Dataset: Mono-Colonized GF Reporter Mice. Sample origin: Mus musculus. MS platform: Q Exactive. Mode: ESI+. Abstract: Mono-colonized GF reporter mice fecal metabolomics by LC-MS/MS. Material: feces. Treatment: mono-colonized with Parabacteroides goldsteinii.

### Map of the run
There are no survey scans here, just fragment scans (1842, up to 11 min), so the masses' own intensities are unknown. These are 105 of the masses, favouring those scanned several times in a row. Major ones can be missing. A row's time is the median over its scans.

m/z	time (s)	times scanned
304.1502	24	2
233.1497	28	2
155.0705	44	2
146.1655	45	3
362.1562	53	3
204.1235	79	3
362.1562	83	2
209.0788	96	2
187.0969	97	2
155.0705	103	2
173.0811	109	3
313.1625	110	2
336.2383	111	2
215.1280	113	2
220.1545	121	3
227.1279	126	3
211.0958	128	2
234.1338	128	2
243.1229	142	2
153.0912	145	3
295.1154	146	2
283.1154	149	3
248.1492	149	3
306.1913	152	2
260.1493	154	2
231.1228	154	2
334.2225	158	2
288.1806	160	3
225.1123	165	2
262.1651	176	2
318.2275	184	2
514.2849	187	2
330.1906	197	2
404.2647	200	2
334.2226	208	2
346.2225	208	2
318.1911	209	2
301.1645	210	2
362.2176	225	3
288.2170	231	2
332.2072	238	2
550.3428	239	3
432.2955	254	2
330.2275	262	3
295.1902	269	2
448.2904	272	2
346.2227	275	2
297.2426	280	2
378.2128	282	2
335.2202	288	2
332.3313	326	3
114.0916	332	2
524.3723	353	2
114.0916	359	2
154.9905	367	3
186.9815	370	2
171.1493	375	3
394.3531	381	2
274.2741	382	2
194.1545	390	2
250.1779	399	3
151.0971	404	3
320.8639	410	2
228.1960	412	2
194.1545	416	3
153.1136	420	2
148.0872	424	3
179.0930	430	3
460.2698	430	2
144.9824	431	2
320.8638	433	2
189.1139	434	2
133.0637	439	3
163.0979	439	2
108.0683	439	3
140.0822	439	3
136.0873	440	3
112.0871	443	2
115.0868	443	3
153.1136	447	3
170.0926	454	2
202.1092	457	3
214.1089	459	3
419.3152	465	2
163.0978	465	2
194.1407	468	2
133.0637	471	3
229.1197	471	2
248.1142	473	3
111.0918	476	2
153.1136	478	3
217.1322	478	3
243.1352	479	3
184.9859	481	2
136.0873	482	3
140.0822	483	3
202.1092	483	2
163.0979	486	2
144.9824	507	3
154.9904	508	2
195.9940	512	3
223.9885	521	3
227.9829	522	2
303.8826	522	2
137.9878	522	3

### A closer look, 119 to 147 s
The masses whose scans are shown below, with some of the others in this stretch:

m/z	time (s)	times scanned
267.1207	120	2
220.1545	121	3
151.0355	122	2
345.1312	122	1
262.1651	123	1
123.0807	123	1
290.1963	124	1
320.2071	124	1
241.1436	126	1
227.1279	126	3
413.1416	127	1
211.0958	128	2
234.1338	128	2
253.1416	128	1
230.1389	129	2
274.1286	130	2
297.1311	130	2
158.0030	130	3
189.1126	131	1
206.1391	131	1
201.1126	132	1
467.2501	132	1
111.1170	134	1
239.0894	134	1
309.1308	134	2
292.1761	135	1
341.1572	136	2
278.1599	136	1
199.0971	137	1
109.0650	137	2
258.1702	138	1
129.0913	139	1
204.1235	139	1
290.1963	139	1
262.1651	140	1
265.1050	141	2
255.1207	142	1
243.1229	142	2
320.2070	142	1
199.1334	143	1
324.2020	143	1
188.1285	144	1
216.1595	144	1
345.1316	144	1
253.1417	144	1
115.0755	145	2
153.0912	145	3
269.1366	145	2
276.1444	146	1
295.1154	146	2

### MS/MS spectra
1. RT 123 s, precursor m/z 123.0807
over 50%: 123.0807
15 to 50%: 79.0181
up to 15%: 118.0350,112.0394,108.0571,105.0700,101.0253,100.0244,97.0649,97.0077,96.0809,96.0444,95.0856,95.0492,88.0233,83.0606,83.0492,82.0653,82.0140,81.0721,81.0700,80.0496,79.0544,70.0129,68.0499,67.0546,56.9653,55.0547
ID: Composition C8H11O+; not identified further.

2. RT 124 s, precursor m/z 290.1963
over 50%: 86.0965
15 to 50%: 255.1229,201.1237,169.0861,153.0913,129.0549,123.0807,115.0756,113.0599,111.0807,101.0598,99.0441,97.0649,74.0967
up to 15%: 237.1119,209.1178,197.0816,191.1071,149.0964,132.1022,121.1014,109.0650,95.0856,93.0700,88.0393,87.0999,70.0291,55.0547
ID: Ion formula probably C14H28NO5+. (p = 0.80).
Fragment ions:
209.1178 C12H17O3+
191.1071 C12H15O2+
153.0913 C9H13O2+
149.0964 C10H13O+
129.0549 C6H9O3+
115.0756 C6H11O2+
113.0599 C6H9O2+
111.0807 C7H11O+
109.0650 C7H9O+
101.0598 C5H9O2+
99.0441 C5H7O2+
97.0649 C6H9O+
95.0856 C7H11+
93.0700 C7H9+
55.0547 C4H7+

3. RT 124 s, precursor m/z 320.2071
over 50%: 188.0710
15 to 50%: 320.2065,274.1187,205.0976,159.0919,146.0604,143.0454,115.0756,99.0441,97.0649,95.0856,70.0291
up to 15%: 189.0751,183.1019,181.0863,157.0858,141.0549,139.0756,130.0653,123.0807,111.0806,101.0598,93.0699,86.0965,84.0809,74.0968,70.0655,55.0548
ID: Small ions: 159.0919 C10H11N2+, 115.0756 C6H11O2+, 111.0806 C7H11O+, 101.0598 C5H9O2+, 99.0441 C5H7O2+, 97.0649 C6H9O+, 95.0856 C7H11+, 93.0699 C7H9+, 86.0965 C5H12N+, 84.0809 C5H10N+, 74.0968 C4H12N+, 70.0655 C4H8N+, 70.0291 C3H4NO+, 55.0548 C4H7+. Commonly read as 159.0919 (tryptophan immonium), though other structures fit.

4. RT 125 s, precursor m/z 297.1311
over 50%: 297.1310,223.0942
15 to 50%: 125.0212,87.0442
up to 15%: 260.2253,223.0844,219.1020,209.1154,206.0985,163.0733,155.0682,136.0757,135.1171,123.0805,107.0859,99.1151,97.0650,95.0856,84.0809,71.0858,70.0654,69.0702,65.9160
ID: Small ions: 136.0757 C8H10NO+, 135.1171 C10H15+, 107.0859 C8H11+, 97.0650 C6H9O+, 95.0856 C7H11+, 87.0442 C4H7O2+, 84.0809 C5H10N+, 71.0858 C5H11+, 70.0654 C4H8N+, 69.0702 C5H9+.

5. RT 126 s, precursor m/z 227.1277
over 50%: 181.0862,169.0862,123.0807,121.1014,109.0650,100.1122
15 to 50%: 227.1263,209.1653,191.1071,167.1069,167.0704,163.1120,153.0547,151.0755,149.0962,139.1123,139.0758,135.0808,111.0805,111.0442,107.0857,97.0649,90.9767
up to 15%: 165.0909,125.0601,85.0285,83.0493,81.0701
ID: Ion C12H19O4+, likely [M+H]+ of C12H18O4; structure open. (p = 0.89).
Fragment ions:
227.1263 precursor
191.1071 C12H15O2+
181.0862 C10H13O3+
169.0862 C9H13O3+
167.1069 C10H15O2+
167.0704 C9H11O3+
165.0909 C10H13O2+
163.1120 C11H15O+
153.0547 C8H9O3+
151.0755 C9H11O2+
149.0962 C10H13O+
139.1123 C9H15O+
139.0758 C8H11O2+
135.0808 C9H11O+
125.0601 C7H9O2+
111.0805 C7H11O+
111.0442 C6H7O2+
109.0650 C7H9O+
107.0857 C8H11+
97.0649 C6H9O+
85.0285 C4H5O2+
83.0493 C5H7O+
81.0701 C6H9+

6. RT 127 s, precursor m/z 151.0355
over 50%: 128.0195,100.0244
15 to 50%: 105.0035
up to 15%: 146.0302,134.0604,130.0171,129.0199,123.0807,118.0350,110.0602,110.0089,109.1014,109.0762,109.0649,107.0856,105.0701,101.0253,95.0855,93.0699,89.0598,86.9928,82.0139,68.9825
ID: Reads as magnesium adduct ion (MgC5H7N2O2+). (p = 0.79)

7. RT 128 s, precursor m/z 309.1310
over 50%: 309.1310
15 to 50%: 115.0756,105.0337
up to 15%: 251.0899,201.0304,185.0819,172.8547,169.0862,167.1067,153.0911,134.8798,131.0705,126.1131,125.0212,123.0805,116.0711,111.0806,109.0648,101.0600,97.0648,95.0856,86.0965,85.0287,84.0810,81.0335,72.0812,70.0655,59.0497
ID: Small ions: 131.0705 C6H11O3+, 116.0711 C5H10NO2+, 115.0756 C6H11O2+, 111.0806 C7H11O+, 109.0648 C7H9O+, 101.0600 C5H9O2+, 97.0648 C6H9O+, 95.0856 C7H11+, 86.0965 C5H12N+, 85.0287 C4H5O2+, 84.0810 C5H10N+, 81.0335 C5H5O+, 72.0812 C4H10N+, 70.0655 C4H8N+, 59.0497 C3H7O+. Commonly read as 86.0965 (leucine or isoleucine immonium), 84.0810 (lysine or pipecolate immonium), 70.0655 (proline immonium), though other structures fit.

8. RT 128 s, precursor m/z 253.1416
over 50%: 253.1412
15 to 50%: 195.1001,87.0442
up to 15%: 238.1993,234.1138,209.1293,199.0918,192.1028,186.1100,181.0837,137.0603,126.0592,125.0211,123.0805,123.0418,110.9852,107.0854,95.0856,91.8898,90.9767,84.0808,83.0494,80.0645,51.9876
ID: Small ions: 107.0854 C8H11+, 95.0856 C7H11+, 87.0442 C4H7O2+, 84.0808 C5H10N+, 83.0494 C5H7O+. Commonly read as 84.0808 (lysine or pipecolate immonium), though other structures fit.

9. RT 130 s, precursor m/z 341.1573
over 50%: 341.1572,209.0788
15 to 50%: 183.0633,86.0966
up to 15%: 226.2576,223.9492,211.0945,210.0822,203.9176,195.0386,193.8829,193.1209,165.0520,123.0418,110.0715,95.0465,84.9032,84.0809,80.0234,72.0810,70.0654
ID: Small ions: 110.0715 C5H8N3+, 86.0966 C5H12N+, 84.0809 C5H10N+, 70.0654 C4H8N+. Commonly read as 86.0966 (leucine or isoleucine immonium), though other structures fit. Formula candidates: C13H21N6O5+ 0.18.

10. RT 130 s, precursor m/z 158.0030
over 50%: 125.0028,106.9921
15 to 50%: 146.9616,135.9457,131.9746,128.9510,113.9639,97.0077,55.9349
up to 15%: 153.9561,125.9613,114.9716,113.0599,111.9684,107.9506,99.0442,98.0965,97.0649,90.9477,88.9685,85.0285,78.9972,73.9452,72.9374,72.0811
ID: Reads as iron adduct ion (FeC5H10O2+). A better scan would help confirm this. (p = 0.95)

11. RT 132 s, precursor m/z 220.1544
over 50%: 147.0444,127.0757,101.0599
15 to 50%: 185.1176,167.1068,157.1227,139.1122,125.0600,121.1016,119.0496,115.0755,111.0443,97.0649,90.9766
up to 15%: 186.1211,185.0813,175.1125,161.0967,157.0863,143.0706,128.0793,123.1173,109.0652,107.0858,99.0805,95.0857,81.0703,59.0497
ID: Ion C10H22NO4+, likely [M+NH4]+ of C10H18O4; structure open. (p = 0.98).
Fragment ions:
185.1176 C10H17O3+
167.1068 C10H15O2+
157.1227 C9H17O2+
157.0863 C8H13O3+
143.0706 C7H11O3+
139.1122 C9H15O+
127.0757 C7H11O2+
125.0600 C7H9O2+
123.1173 C9H15+
119.0496 C8H7O+
115.0755 C6H11O2+
111.0443 C6H7O2+
109.0652 C7H9O+
107.0858 C8H11+
101.0599 C5H9O2+
99.0805 C6H11O+
97.0649 C6H9O+
95.0857 C7H11+
81.0703 C6H9+
59.0497 C3H7O+

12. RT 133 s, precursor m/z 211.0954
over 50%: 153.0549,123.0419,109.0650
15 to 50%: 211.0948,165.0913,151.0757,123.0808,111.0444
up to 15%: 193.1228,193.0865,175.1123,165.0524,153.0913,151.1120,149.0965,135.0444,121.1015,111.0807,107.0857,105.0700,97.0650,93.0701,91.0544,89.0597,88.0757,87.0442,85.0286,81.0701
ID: Small ions: 153.0549 C8H9O3+, 151.1120 C10H15O+, 149.0965 C10H13O+, 111.0807 C7H11O+, 111.0444 C6H7O2+, 109.0650 C7H9O+, 107.0857 C8H11+, 105.0700 C8H9+, 97.0650 C6H9O+, 93.0701 C7H9+, 91.0544 C7H7+, 89.0597 C4H9O2+, 88.0757 C4H10NO+, 87.0442 C4H7O2+, 85.0286 C4H5O2+, 81.0701 C6H9+.

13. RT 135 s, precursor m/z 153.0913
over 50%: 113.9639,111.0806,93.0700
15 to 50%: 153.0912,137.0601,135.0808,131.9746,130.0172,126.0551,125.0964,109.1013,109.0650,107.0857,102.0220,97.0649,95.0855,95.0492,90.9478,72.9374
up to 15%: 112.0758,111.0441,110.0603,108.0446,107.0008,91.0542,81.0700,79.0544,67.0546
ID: Ion C9H13O2+, likely [M+H]+ of C9H12O2; structure open. (p = 0.78).
Fragment ions:
153.0912 precursor
137.0601 C8H9O2+
135.0808 C9H11O+
125.0964 C8H13O+
111.0806 C7H11O+
111.0441 C6H7O2+
109.1013 C8H13+
109.0650 C7H9O+
107.0857 C8H11+
97.0649 C6H9O+
95.0855 C7H11+
95.0492 C6H7O+
93.0700 C7H9+
91.0542 C7H7+
81.0700 C6H9+
79.0544 C6H7+
67.0546 C5H7+

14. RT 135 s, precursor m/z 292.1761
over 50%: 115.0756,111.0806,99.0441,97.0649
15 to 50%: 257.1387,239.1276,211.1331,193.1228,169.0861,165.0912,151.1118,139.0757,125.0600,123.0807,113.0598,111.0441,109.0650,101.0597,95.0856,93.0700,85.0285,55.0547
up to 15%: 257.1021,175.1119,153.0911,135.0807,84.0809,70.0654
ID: Ion formula probably C13H26NO6+. (p = 0.58).
Fragment ions:
257.1387 C13H21O5+
239.1276 C13H19O4+
211.1331 C12H19O3+
193.1228 C12H17O2+
175.1119 C12H15O+
165.0912 C10H13O2+
153.0911 C9H13O2+
151.1118 C10H15O+
139.0757 C8H11O2+
135.0807 C9H11O+
125.0600 C7H9O2+
115.0756 C6H11O2+
113.0598 C6H9O2+
111.0806 C7H11O+
111.0441 C6H7O2+
109.0650 C7H9O+
101.0597 C5H9O2+
99.0441 C5H7O2+
97.0649 C6H9O+
95.0856 C7H11+
93.0700 C7H9+
85.0285 C4H5O2+
55.0547 C4H7+

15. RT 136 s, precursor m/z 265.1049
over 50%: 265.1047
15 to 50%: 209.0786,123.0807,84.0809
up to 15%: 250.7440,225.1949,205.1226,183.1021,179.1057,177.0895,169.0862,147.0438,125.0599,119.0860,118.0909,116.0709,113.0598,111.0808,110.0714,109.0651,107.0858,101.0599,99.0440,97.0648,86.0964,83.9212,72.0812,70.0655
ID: Losses from the precursor: C3H2O3 to 179.1057. Small ions: 125.0599 C7H9O2+, 119.0860 C9H11+, 116.0709 C5H10NO2+, 113.0598 C6H9O2+, 111.0808 C7H11O+, 110.0714 C5H8N3+, 109.0651 C7H9O+, 107.0858 C8H11+, 101.0599 C5H9O2+, 99.0440 C5H7O2+, 97.0648 C6H9O+, 86.0964 C5H12N+, 84.0809 C5H10N+, 72.0812 C4H10N+, 70.0655 C4H8N+. Commonly read as 110.0714 (histidine immonium), 86.0964 (leucine or isoleucine immonium), 84.0809 (lysine or pipecolate immonium), though other structures fit. Formula candidates: C10H13N6O3+ 0.11.

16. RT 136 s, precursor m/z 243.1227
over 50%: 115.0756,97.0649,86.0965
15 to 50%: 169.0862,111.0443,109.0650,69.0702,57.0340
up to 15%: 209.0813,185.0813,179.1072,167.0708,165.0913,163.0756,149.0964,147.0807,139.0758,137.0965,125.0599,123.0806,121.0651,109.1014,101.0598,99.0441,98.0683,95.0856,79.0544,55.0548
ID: Losses from the precursor: C6H10O4 to 97.0649. Small ions: 167.0708 C9H11O3+, 149.0964 C10H13O+, 139.0758 C8H11O2+, 137.0965 C9H13O+, 125.0599 C7H9O2+, 121.0651 C8H9O+, 115.0756 C6H11O2+, 111.0443 C6H7O2+, 109.1014 C8H13+, 109.0650 C7H9O+, 101.0598 C5H9O2+, 99.0441 C5H7O2+, 97.0649 C6H9O+, 95.0856 C7H11+, 86.0965 C5H12N+, 79.0544 C6H7+, 69.0702 C5H9+, 57.0340 C3H5O+, 55.0548 C4H7+. Commonly read as 86.0965 (leucine or isoleucine immonium), though other structures fit.

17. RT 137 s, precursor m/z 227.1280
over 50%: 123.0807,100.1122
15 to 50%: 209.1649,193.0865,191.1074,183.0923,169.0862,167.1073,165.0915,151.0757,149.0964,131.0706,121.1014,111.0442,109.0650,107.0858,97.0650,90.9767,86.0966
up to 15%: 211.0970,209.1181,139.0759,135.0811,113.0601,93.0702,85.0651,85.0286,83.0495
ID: Losses from the precursor: H2O to 209.1181, 2 H2O to 191.1074, C2H4O2 to 167.1073. Small ions: 167.1073 C10H15O2+, 165.0915 C10H13O2+, 149.0964 C10H13O+, 139.0759 C8H11O2+, 135.0811 C9H11O+, 131.0706 C6H11O3+, 113.0601 C6H9O2+, 111.0442 C6H7O2+, 109.0650 C7H9O+, 107.0858 C8H11+, 97.0650 C6H9O+, 93.0702 C7H9+, 86.0966 C5H12N+, 85.0651 C5H9O+, 85.0286 C4H5O2+, 83.0495 C5H7O+. Commonly read as 86.0966 (leucine or isoleucine immonium), though other structures fit.

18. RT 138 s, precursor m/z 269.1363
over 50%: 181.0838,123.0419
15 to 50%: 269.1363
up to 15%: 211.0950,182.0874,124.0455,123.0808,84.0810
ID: Ion formula probably C12H22NaO5+. (p = 0.67).
Fragment ions:
269.1363 precursor
181.0838 C8H14NaO3+
123.0419 C5H8NaO2+

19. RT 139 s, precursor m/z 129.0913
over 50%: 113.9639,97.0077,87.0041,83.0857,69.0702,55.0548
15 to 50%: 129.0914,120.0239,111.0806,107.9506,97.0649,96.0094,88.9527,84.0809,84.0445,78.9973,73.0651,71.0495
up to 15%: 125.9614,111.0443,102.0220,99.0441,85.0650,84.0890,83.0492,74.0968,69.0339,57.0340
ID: Losses from the precursor: H2O to 111.0806, CH4O to 97.0649, CH2O2 to 83.0857, C2H4O2 to 69.0702. Small ions: 111.0806 C7H11O+, 99.0441 C5H7O2+, 97.0649 C6H9O+, 85.0650 C5H9O+, 84.0809 C5H10N+, 84.0445 C4H6NO+, 83.0857 C6H11+, 83.0492 C5H7O+, 73.0651 C4H9O+, 71.0495 C4H7O+, 69.0702 C5H9+, 69.0339 C4H5O+, 57.0340 C3H5O+, 55.0548 C4H7+. Commonly read as 84.0809 (lysine or pipecolate immonium), 84.0445 (glutamate or glutamine fragment), though other structures fit.

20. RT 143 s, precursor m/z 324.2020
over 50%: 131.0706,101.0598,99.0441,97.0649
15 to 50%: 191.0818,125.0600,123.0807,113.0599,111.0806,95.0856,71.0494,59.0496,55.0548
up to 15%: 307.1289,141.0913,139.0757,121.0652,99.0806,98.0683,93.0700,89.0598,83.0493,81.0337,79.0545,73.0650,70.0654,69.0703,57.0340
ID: Ion C14H30NO7+, likely [M+NH4]+ of C14H26O7; structure open. (p = 0.89).
Fragment ions:
141.0913 C8H13O2+
139.0757 C8H11O2+
131.0706 C6H11O3+
125.0600 C7H9O2+
121.0652 C8H9O+
113.0599 C6H9O2+
111.0806 C7H11O+
101.0598 C5H9O2+
99.0806 C6H11O+
99.0441 C5H7O2+
97.0649 C6H9O+
95.0856 C7H11+
93.0700 C7H9+
89.0598 C4H9O2+
83.0493 C5H7O+
81.0337 C5H5O+
79.0545 C6H7+
73.0650 C4H9O+
71.0494 C4H7O+
69.0703 C5H9+
59.0496 C3H7O+
57.0340 C3H5O+
55.0548 C4H7+

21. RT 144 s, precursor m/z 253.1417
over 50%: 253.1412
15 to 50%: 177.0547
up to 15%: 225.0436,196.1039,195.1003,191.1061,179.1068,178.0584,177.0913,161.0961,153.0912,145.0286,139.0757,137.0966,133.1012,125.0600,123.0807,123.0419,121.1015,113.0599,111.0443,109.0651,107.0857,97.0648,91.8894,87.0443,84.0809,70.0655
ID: Small ions: 133.1012 C10H13+, 125.0600 C7H9O2+, 113.0599 C6H9O2+, 111.0443 C6H7O2+, 107.0857 C8H11+, 97.0648 C6H9O+, 87.0443 C4H7O2+, 84.0809 C5H10N+, 70.0655 C4H8N+. Commonly read as 84.0809 (lysine or pipecolate immonium), 70.0655 (proline immonium), though other structures fit.

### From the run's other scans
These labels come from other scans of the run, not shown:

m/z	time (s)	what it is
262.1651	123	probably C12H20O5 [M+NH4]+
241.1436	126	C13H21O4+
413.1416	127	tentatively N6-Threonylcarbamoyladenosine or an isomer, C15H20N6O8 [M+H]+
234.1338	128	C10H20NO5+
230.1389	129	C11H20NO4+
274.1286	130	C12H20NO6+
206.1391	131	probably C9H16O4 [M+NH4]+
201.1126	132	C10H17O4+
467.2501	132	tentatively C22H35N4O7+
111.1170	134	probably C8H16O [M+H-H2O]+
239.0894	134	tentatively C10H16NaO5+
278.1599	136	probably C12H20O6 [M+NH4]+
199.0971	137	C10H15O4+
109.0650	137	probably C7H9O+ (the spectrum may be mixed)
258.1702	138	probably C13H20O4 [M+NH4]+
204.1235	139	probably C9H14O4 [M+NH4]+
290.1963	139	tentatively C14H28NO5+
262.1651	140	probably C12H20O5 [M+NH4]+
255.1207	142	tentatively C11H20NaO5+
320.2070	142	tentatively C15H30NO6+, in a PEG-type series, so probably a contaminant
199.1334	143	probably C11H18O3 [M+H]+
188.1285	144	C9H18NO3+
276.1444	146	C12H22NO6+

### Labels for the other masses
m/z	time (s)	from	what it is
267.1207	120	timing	probably [M+Na]+ of the molecule that gives 262.1651 (C12H20O5)
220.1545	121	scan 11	probably C10H18O4 [M+NH4]+
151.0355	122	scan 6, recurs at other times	probably a magnesium adduct ion (perhaps background, or a peak's tail)
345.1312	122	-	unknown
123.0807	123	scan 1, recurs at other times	probably C8H11O+ (perhaps background, or a peak's tail)
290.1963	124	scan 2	tentatively C14H28NO5+
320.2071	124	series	probably an ethoxylated polymer, in a series with steps of C2H4O
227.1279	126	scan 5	probably C12H18O4 [M+H]+
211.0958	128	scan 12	unknown
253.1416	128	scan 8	unknown
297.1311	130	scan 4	unknown
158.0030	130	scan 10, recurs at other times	probably an iron adduct ion (perhaps background, or a peak's tail)
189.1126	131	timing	probably [M+H]+ of the molecule that gives 206.1391 (C9H16O4)
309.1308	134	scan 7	unknown
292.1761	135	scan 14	tentatively C13H26NO6+
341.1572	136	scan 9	unknown
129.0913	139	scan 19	unknown
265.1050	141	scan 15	unknown
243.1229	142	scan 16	unknown
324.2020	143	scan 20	probably C14H26O7 [M+NH4]+
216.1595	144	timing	probably [M+NH4]+ of the molecule that gives 199.1334 (C11H18O3)
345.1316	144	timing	probably [M+K]+ of the molecule that gives 324.2020 (C14H26O7)
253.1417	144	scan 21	unknown
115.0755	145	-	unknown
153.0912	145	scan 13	probably C9H12O2 [M+H]+
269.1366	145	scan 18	tentatively C12H22NaO5+
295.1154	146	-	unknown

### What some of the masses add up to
- At 123 s, 2 masses probably come from one molecule, C12H20O5: 262.1651 [M+NH4]+ and 267.1207 [M+Na]+.
- At 131 s, 2 masses probably come from one molecule, C9H16O4: 206.1391 [M+NH4]+ and 189.1126 [M+H]+.
- At 143 s, 2 masses probably come from one molecule, C11H18O3: 199.1334 [M+H]+ and 216.1595 [M+NH4]+.
- At 143 s, 2 masses probably come from one molecule, C14H26O7: 324.2020 [M+NH4]+ and 345.1316 [M+K]+.